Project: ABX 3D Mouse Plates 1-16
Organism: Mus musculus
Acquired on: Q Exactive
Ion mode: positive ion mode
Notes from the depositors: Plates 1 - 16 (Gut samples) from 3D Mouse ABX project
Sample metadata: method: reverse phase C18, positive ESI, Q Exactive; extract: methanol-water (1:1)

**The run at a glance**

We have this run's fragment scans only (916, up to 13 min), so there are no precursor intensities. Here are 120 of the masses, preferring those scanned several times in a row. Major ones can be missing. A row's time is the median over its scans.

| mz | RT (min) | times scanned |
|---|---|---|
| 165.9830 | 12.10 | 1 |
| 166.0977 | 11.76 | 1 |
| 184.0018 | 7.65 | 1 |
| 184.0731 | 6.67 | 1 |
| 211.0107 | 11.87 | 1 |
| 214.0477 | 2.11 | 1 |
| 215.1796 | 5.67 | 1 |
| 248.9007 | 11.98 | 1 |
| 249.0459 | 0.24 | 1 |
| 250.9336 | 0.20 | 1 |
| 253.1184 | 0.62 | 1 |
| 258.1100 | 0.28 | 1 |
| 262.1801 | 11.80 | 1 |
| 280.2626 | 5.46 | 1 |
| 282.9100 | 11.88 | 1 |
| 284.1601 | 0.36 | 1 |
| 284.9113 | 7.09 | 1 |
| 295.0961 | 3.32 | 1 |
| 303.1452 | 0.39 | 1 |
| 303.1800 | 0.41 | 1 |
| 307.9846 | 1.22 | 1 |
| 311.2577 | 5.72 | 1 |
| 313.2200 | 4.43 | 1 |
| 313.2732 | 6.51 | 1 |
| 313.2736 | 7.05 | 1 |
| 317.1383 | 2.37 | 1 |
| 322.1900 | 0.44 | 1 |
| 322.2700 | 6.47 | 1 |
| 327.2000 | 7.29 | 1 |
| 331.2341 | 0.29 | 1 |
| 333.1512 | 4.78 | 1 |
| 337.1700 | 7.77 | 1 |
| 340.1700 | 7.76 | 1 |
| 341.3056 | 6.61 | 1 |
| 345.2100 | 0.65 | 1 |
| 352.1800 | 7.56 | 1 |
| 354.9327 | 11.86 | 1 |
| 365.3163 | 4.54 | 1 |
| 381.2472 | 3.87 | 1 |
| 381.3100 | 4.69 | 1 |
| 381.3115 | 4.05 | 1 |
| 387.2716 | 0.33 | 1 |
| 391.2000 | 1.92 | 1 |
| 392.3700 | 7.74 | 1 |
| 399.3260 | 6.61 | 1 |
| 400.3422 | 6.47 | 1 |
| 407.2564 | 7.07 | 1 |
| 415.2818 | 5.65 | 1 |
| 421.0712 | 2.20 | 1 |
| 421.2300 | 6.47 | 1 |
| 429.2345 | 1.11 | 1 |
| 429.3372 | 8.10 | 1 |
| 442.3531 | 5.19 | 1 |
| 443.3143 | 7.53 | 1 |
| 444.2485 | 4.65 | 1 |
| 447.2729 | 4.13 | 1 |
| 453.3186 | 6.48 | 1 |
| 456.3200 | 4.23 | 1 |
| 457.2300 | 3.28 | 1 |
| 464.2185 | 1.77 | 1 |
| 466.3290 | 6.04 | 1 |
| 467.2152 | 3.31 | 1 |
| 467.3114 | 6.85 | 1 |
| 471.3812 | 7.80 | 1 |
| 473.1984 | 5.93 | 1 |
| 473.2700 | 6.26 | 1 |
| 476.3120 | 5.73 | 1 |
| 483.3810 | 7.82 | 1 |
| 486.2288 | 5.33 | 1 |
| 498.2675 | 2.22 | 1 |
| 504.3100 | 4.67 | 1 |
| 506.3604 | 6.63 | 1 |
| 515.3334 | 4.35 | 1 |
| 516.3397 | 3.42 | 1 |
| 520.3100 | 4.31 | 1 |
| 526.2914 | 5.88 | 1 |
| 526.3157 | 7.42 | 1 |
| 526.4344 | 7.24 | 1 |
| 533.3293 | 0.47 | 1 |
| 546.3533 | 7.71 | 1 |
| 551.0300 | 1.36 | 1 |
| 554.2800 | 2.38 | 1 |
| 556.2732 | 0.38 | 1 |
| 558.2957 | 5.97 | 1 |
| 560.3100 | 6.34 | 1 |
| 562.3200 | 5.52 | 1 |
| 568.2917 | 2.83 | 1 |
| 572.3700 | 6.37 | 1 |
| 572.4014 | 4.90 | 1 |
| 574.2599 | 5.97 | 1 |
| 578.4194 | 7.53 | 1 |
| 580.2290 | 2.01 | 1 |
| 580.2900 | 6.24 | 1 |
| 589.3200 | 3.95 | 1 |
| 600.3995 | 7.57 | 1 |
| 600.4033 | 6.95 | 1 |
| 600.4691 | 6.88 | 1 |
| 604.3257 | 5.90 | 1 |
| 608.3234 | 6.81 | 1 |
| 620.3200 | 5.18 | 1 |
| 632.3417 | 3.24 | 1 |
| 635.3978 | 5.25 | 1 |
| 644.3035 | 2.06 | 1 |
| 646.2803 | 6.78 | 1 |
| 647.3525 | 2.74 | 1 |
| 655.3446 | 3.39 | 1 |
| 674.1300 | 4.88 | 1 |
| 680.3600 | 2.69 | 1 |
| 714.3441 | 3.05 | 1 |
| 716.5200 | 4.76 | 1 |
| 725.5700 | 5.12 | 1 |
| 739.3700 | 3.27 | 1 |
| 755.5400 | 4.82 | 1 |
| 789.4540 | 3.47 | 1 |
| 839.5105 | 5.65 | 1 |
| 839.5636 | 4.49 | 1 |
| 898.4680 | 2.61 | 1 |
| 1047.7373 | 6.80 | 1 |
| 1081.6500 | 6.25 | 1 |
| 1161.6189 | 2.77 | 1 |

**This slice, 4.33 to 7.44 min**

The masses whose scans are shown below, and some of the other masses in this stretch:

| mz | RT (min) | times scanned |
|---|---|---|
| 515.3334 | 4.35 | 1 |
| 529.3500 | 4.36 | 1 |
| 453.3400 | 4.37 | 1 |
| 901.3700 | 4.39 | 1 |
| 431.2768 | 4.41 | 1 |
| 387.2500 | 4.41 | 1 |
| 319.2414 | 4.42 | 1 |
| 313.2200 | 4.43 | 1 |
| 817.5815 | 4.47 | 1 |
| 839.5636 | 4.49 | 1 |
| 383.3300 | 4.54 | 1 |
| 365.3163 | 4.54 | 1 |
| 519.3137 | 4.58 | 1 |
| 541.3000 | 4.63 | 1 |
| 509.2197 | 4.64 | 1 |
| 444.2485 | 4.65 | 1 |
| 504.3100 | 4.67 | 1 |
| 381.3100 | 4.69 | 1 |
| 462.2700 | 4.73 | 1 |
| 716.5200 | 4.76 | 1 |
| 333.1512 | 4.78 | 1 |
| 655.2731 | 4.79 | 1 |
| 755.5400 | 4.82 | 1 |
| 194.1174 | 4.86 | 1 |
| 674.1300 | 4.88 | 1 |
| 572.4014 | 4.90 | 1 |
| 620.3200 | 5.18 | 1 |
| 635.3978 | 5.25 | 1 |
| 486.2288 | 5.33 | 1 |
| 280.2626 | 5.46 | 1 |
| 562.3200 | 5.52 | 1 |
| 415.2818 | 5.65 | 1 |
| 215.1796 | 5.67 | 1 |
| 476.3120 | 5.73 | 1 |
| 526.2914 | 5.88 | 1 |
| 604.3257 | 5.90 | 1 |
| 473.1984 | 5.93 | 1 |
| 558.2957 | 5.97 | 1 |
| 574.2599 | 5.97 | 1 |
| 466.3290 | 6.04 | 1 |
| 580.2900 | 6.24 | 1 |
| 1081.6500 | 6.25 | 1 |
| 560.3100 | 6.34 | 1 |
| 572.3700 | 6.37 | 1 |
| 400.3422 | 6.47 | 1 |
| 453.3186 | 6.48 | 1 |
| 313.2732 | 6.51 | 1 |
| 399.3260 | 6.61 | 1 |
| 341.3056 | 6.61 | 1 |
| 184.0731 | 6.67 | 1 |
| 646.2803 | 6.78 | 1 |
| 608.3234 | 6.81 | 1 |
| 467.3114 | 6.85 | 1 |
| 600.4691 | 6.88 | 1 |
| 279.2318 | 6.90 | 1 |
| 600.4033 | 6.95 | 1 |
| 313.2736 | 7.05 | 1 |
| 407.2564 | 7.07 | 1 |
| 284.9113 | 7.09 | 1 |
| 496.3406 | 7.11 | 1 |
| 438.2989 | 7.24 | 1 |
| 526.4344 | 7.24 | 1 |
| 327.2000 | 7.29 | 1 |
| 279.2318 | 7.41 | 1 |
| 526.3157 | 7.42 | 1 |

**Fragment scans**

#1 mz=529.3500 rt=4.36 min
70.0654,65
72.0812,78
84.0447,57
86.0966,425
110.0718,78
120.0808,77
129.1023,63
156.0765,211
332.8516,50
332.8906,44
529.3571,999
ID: Low-mass fragments fit 156.0765 C6H10N3O2+, 129.1023 C6H13N2O+, 120.0808 C8H10N+, 86.0966 C5H12N+, 84.0447 C4H6NO+, 72.0812 C4H10N+, 70.0654 C4H8N+. Candidate ion formulas, none certain: C28H45N6O4+ 0.10.

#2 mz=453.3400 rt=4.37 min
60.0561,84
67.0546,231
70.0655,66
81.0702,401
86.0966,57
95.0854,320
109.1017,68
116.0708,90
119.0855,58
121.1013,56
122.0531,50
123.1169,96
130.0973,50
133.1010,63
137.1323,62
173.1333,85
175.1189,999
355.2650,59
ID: Low-mass fragments fit 173.1333 C13H17+, 137.1323 C10H17+, 133.1010 C10H13+, 123.1169 C9H15+, 121.1013 C9H13+, 119.0855 C9H11+, 116.0708 C5H10NO2+, 109.1017 C8H13+, 95.0854 C7H11+, 86.0966 C5H12N+, 81.0702 C6H9+, 70.0655 C4H8N+, 67.0546 C5H7+.

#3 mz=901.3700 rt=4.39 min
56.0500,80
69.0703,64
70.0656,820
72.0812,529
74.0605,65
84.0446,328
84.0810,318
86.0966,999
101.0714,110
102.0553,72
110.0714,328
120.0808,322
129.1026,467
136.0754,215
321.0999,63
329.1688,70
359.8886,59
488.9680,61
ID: Low-mass fragments fit 129.1026 C6H13N2O+, 120.0808 C8H10N+, 110.0714 C5H8N3+, 102.0553 C4H8NO2+, 101.0714 C4H9N2O+, 86.0966 C5H12N+, 84.0810 C5H10N+, 84.0446 C4H6NO+, 74.0605 C3H8NO+, 72.0812 C4H10N+, 70.0656 C4H8N+, 69.0703 C5H9+, 56.0500 C3H6N+.

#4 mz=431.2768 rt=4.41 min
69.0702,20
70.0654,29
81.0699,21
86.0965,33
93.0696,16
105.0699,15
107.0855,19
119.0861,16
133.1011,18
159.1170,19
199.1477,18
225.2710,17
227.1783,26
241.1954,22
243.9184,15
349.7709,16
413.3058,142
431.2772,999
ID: Low-mass fragments fit 159.1170 C12H15+, 133.1011 C10H13+, 119.0861 C9H11+, 107.0855 C8H11+, 105.0699 C8H9+, 93.0696 C7H9+, 86.0965 C5H12N+, 81.0699 C6H9+, 70.0654 C4H8N+, 69.0702 C5H9+.

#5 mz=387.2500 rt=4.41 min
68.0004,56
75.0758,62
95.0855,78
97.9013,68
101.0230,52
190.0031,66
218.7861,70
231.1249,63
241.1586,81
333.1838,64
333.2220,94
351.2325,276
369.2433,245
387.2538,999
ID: Low-mass fragments fit 101.0230 C4H5O3+, 95.0855 C7H11+.

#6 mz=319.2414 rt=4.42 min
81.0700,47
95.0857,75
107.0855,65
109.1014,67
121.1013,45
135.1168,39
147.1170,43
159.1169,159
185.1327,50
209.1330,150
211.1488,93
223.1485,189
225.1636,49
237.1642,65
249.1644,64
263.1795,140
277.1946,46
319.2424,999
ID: Tentative composition C24H31+.
Peak formulas, by exact mass:
- 319.2424 precursor
- 277.1946 C21H25+ (loss of C3H6)
- 263.1795 C20H23+ (loss of C4H8)
- 249.1644 C19H21+ (loss of C5H10)
- 237.1642 C18H21+ (loss of C6H10)
- 225.1636 C17H21+ (loss of C7H10)
- 223.1485 C17H19+ (loss of C7H12)
- 211.1488 C16H19+
- 209.1330 C16H17+
- 185.1327 C14H17+
- 159.1169 C12H15+
- 147.1170 C11H15+
- 135.1168 C10H15+
- 121.1013 C9H13+
- 109.1014 C8H13+
- 107.0855 C8H11+
- 95.0857 C7H11+
- 81.0700 C6H9+

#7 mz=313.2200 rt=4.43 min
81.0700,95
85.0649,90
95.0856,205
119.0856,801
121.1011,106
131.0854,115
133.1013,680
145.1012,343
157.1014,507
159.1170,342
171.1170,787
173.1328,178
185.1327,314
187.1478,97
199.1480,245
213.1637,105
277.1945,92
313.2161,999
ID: Low-mass fragments fit 121.1011 C9H13+, 95.0856 C7H11+, 85.0649 C5H9O+, 81.0700 C6H9+. Candidate ion formulas, none certain: C18H33O2S+ 0.18.

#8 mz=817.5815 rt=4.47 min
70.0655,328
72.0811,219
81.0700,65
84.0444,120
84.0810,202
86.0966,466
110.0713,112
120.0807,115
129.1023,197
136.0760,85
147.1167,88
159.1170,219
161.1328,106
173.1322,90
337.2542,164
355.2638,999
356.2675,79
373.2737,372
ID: Low-mass fragments fit 173.1322 C13H17+, 161.1328 C12H17+, 159.1170 C12H15+, 147.1167 C11H15+, 136.0760 C8H10NO+, 129.1023 C6H13N2O+, 120.0807 C8H10N+, 110.0713 C5H8N3+, 86.0966 C5H12N+, 84.0810 C5H10N+, 84.0444 C4H6NO+, 81.0700 C6H9+, 72.0811 C4H10N+, 70.0655 C4H8N+.

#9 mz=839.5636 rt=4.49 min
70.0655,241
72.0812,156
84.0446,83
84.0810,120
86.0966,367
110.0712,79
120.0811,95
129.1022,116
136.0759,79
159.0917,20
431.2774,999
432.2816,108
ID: Low-mass fragments fit 136.0759 C8H10NO+, 129.1022 C6H13N2O+, 120.0811 C8H10N+, 110.0712 C5H8N3+, 86.0966 C5H12N+, 84.0810 C5H10N+, 84.0446 C4H6NO+, 72.0812 C4H10N+, 70.0655 C4H8N+.

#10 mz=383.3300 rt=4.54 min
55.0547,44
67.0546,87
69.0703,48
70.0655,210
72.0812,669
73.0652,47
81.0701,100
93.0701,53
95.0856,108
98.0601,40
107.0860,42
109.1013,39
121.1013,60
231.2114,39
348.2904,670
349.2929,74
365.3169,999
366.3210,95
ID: Low-mass fragments fit 121.1013 C9H13+, 95.0856 C7H11+, 93.0701 C7H9+, 81.0701 C6H9+, 72.0812 C4H10N+, 70.0655 C4H8N+, 67.0546 C5H7+.

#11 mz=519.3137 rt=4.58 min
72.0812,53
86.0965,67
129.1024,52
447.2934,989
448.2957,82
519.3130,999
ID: [M+Na]+ of C24H48O10; best candidate, uncertain: CCCCCCCOCCOCCOCCOCCOCCOCCOCCOCCC(=O)O.
Structure candidates for C24H48O10 [M+Na]+, most likely first:
- CCCCCCCOCCOCCOCCOCCOCCOCCOCCOCCC(=O)O 0.61
- other 0.39
Peak formulas, by exact mass:
- 519.3130 precursor
- 447.2934 C21H44NaO8+ (loss of C3H4O2)

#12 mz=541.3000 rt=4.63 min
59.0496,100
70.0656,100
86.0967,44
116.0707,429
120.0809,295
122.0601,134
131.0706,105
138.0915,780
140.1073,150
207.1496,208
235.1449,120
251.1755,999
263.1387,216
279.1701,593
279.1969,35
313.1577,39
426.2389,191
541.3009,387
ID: Ion C29H41N4O6+, likely [M+H]+ of C29H40N4O6; structure open.
Peak formulas, by exact mass:
- 541.3009 precursor
- 426.2389 C24H32N3O4+
- 279.1701 C15H23N2O3+
- 263.1387 C14H19N2O3+
- 251.1755 C14H23N2O2+
- 235.1449 C13H19N2O2+
- 207.1496 C12H19N2O+
- 140.1073 C8H14NO+
- 138.0915 C8H12NO+
- 131.0706 C6H11O3+
- 122.0601 C7H8NO+
- 120.0809 C8H10N+
- 116.0707 C5H10NO2+
- 86.0967 C5H12N+
- 70.0656 C4H8N+
- 59.0496 C3H7O+

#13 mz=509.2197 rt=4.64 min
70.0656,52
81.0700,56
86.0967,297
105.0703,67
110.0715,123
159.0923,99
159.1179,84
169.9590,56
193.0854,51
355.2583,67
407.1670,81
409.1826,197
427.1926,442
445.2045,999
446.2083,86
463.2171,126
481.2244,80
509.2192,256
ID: Mass differences fit CH2O2 + H2O to 445.2045. Low-mass fragments fit 159.0923 C10H11N2+, 110.0715 C5H8N3+, 105.0703 C8H9+, 86.0967 C5H12N+, 81.0700 C6H9+, 70.0656 C4H8N+.

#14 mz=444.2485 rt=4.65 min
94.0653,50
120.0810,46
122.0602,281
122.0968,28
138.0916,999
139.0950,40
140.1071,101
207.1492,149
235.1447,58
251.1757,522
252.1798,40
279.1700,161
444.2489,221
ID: Low-mass fragments fit 140.1071 C8H14NO+, 138.0916 C8H12NO+, 122.0602 C7H8NO+, 94.0653 C6H8N+. Candidate ion formulas, none certain: C24H34N3O5+ 0.21.

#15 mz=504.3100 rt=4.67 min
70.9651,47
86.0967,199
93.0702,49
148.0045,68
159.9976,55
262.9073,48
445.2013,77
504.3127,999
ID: Low-mass fragments fit 93.0702 C7H9+, 86.0967 C5H12N+.

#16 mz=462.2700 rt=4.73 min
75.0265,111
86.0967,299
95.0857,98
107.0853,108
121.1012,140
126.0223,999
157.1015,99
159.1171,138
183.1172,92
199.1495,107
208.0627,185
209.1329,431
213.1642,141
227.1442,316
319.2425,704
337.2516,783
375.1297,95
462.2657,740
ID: Tentative composition C26H40NO4S+.
Peak formulas, by exact mass:
- 462.2657 precursor
- 337.2516 C24H33O+
- 319.2425 C24H31+
- 227.1442 C16H19O+
- 213.1642 C16H21+
- 209.1329 C16H17+
- 183.1172 C14H15+
- 159.1171 C12H15+
- 157.1015 C12H13+
- 126.0223 C2H8NO3S+
- 121.1012 C9H13+
- 107.0853 C8H11+
- 95.0857 C7H11+
- 86.0967 C5H12N+
- 75.0265 C3H7S+

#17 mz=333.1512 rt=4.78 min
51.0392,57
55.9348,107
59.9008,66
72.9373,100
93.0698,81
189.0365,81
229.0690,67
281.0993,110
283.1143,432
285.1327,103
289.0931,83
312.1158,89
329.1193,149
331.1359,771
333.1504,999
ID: Low-mass fragments fit 93.0698 C7H9+. Candidate ion formulas, none certain: C19H25O3S+ 0.35.

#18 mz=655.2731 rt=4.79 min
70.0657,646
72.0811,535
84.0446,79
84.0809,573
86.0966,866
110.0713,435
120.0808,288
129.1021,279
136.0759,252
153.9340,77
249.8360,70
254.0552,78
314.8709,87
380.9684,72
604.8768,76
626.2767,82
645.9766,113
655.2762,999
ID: Tentative composition C36H39N4O8+. This scan alone may not settle the call.
Peak formulas, by exact mass:
- 655.2762 precursor
- 136.0759 C8H10NO+
- 129.1021 C6H13N2O+
- 120.0808 C8H10N+
- 110.0713 C5H8N3+
- 86.0966 C5H12N+
- 84.0809 C5H10N+
- 84.0446 C4H6NO+
- 72.0811 C4H10N+
- 70.0657 C4H8N+

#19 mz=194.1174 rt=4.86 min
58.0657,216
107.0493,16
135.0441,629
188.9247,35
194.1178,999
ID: [M]+ of C11H16NO2; best candidate, uncertain: (4-carboxyphenyl)methyl-trimethylazanium, C[N+](C)(C)Cc1ccc(C(=O)O)cc1.
Structure candidates for C11H16NO2 [M]+, most likely first:
- (4-carboxyphenyl)methyl-trimethylazanium, C[N+](C)(C)Cc1ccc(C(=O)O)cc1 0.58
- (3-carboxyphenyl)methyl-trimethylazanium, C[N+](C)(C)Cc1cccc(C(=O)O)c1 0.06
- other 0.36
Peak formulas, by exact mass:
- 194.1178 precursor
- 135.0441 C8H7O2+ (loss of C3H9N)
- 58.0657 C3H8N+

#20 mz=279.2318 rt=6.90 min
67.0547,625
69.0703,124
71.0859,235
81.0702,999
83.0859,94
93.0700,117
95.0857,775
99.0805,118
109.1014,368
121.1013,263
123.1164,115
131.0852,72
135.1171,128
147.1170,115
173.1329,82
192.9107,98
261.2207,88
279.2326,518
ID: Ion formula C18H31O2+; adduct and structure open. Class: Fatty Acyls.
Peak formulas, by exact mass:
- 279.2326 precursor
- 261.2207 C18H29O+ (loss of H2O)
- 147.1170 C11H15+
- 135.1171 C10H15+
- 131.0852 C10H11+
- 123.1164 C9H15+
- 121.1013 C9H13+
- 109.1014 C8H13+
- 99.0805 C6H11O+
- 95.0857 C7H11+
- 93.0700 C7H9+
- 83.0859 C6H11+
- 81.0702 C6H9+
- 71.0859 C5H11+
- 69.0703 C5H9+
- 67.0547 C5H7+

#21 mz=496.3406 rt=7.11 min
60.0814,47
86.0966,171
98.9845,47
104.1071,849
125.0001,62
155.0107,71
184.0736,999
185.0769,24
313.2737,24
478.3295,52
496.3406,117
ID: lysophosphatidylcholine; LPC 16:0; C24H50NO7P; [M+H]+.
Peak formulas, by exact mass:
- 496.3406 precursor
- 478.3295 C24H49NO6P+ (loss of H2O)
- 184.0736 C5H15NO4P+
- 155.0107 C3H8O5P+
- 125.0001 C2H6O4P+
- 104.1071 C5H14NO+
- 98.9845 H4O4P+
- 86.0966 C5H12N+
- 60.0814 C3H10N+

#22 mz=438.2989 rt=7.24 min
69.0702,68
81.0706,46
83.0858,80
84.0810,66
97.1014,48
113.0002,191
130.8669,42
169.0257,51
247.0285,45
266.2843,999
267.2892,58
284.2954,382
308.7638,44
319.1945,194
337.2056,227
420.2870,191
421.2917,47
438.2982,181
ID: [M+H]+ of C21H44NO6P. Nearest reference: LPE O-16:1; the fit is partial. The chain is known only by its carbons and double bonds. Belongs to ether lysophosphatidylethanolamine.
Peak formulas, by exact mass:
- 438.2982 precursor
- 420.2870 C21H43NO5P+ (loss of H2O)
- 284.2954 C18H38NO+
- 266.2843 C18H36N+
- 97.1014 C7H13+
- 84.0810 C5H10N+
- 83.0858 C6H11+
- 81.0706 C6H9+

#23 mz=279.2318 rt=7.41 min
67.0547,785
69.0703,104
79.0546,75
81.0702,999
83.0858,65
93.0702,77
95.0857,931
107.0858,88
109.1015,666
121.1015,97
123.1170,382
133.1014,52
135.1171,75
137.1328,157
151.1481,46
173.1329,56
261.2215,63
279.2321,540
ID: Ion formula C18H31O2+; adduct and structure open. Class: Fatty Acyls.
Peak formulas, by exact mass:
- 279.2321 precursor
- 261.2215 C18H29O+ (loss of H2O)
- 151.1481 C11H19+
- 137.1328 C10H17+
- 135.1171 C10H15+
- 133.1014 C10H13+
- 123.1170 C9H15+
- 121.1015 C9H13+
- 109.1015 C8H13+
- 107.0858 C8H11+
- 95.0857 C7H11+
- 93.0702 C7H9+
- 83.0858 C6H11+
- 81.0702 C6H9+
- 79.0546 C6H7+
- 69.0703 C5H9+
- 67.0547 C5H7+

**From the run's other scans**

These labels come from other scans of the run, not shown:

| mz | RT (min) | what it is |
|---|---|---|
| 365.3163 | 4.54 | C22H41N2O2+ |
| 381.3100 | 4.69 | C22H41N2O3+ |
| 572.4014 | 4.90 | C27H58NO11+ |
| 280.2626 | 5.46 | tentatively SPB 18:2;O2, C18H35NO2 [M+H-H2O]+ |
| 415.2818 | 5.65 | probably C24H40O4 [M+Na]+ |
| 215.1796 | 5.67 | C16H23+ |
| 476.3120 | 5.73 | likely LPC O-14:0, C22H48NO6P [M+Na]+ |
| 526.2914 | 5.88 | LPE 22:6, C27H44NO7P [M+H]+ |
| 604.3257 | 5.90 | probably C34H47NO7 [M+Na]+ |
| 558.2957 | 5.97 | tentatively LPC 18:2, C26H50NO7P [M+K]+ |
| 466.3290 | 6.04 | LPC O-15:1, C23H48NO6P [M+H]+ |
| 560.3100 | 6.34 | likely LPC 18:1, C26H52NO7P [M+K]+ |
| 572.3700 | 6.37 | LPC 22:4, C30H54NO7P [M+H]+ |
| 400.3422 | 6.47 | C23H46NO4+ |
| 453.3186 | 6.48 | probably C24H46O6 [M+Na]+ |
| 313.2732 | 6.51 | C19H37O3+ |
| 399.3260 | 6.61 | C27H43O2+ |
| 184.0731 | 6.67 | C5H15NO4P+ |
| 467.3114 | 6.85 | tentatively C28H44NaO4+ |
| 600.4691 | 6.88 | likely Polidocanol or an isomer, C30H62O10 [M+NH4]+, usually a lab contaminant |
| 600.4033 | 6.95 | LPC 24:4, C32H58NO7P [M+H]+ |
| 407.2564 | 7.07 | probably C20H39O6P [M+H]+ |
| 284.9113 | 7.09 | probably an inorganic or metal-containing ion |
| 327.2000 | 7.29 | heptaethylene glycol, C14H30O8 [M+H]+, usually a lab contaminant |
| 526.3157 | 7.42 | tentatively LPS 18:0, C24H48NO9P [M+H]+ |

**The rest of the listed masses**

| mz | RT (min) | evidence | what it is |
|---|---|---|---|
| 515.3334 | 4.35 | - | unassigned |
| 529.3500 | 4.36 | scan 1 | unassigned |
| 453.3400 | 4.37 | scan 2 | unassigned |
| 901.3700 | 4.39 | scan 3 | unassigned |
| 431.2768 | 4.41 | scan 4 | unassigned |
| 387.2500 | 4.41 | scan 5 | unassigned |
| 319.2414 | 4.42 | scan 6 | tentatively C24H31+ |
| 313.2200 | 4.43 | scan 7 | unassigned |
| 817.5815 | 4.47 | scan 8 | unassigned |
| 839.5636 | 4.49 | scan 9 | unassigned |
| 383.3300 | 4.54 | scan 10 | unassigned |
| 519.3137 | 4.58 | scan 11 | tentatively CCCCCCCOCCOCCOCCOCCOCCOCCOCCOCCC(=O)O, C24H48O10 [M+Na]+, usually a lab contaminant |
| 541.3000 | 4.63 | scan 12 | probably C29H40N4O6 [M+H]+ |
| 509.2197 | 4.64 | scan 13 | unassigned |
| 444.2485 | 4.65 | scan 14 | unassigned |
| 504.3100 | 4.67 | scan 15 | unassigned |
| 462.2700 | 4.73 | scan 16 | tentatively C26H40NO4S+ |
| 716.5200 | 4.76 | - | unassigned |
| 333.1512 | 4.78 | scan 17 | unassigned |
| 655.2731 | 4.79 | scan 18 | tentatively C36H39N4O8+ |
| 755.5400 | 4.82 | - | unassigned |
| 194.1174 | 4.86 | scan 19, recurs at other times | tentatively (4-carboxyphenyl)methyl-trimethylazanium, C11H16NO2 [M]+, usually a lab contaminant (perhaps background, or a peak's tail) |
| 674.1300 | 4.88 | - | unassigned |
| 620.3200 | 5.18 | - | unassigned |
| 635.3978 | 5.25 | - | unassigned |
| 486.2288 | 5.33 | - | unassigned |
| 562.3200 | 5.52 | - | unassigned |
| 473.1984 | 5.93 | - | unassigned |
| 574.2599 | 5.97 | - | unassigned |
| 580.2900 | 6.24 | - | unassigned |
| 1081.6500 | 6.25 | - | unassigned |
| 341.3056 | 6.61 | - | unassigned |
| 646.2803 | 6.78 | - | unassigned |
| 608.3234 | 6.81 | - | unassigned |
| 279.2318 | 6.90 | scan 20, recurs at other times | C18H31O2+ (perhaps background, or a peak's tail) |
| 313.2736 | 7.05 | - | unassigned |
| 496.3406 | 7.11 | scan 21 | LPC 16:0, C24H50NO7P [M+H]+ |
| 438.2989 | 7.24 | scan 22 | tentatively LPE O-16:1 or an isomer, C21H44NO6P [M+H]+ |
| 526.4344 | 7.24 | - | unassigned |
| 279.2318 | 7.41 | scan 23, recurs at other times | C18H31O2+ (perhaps background, or a peak's tail) |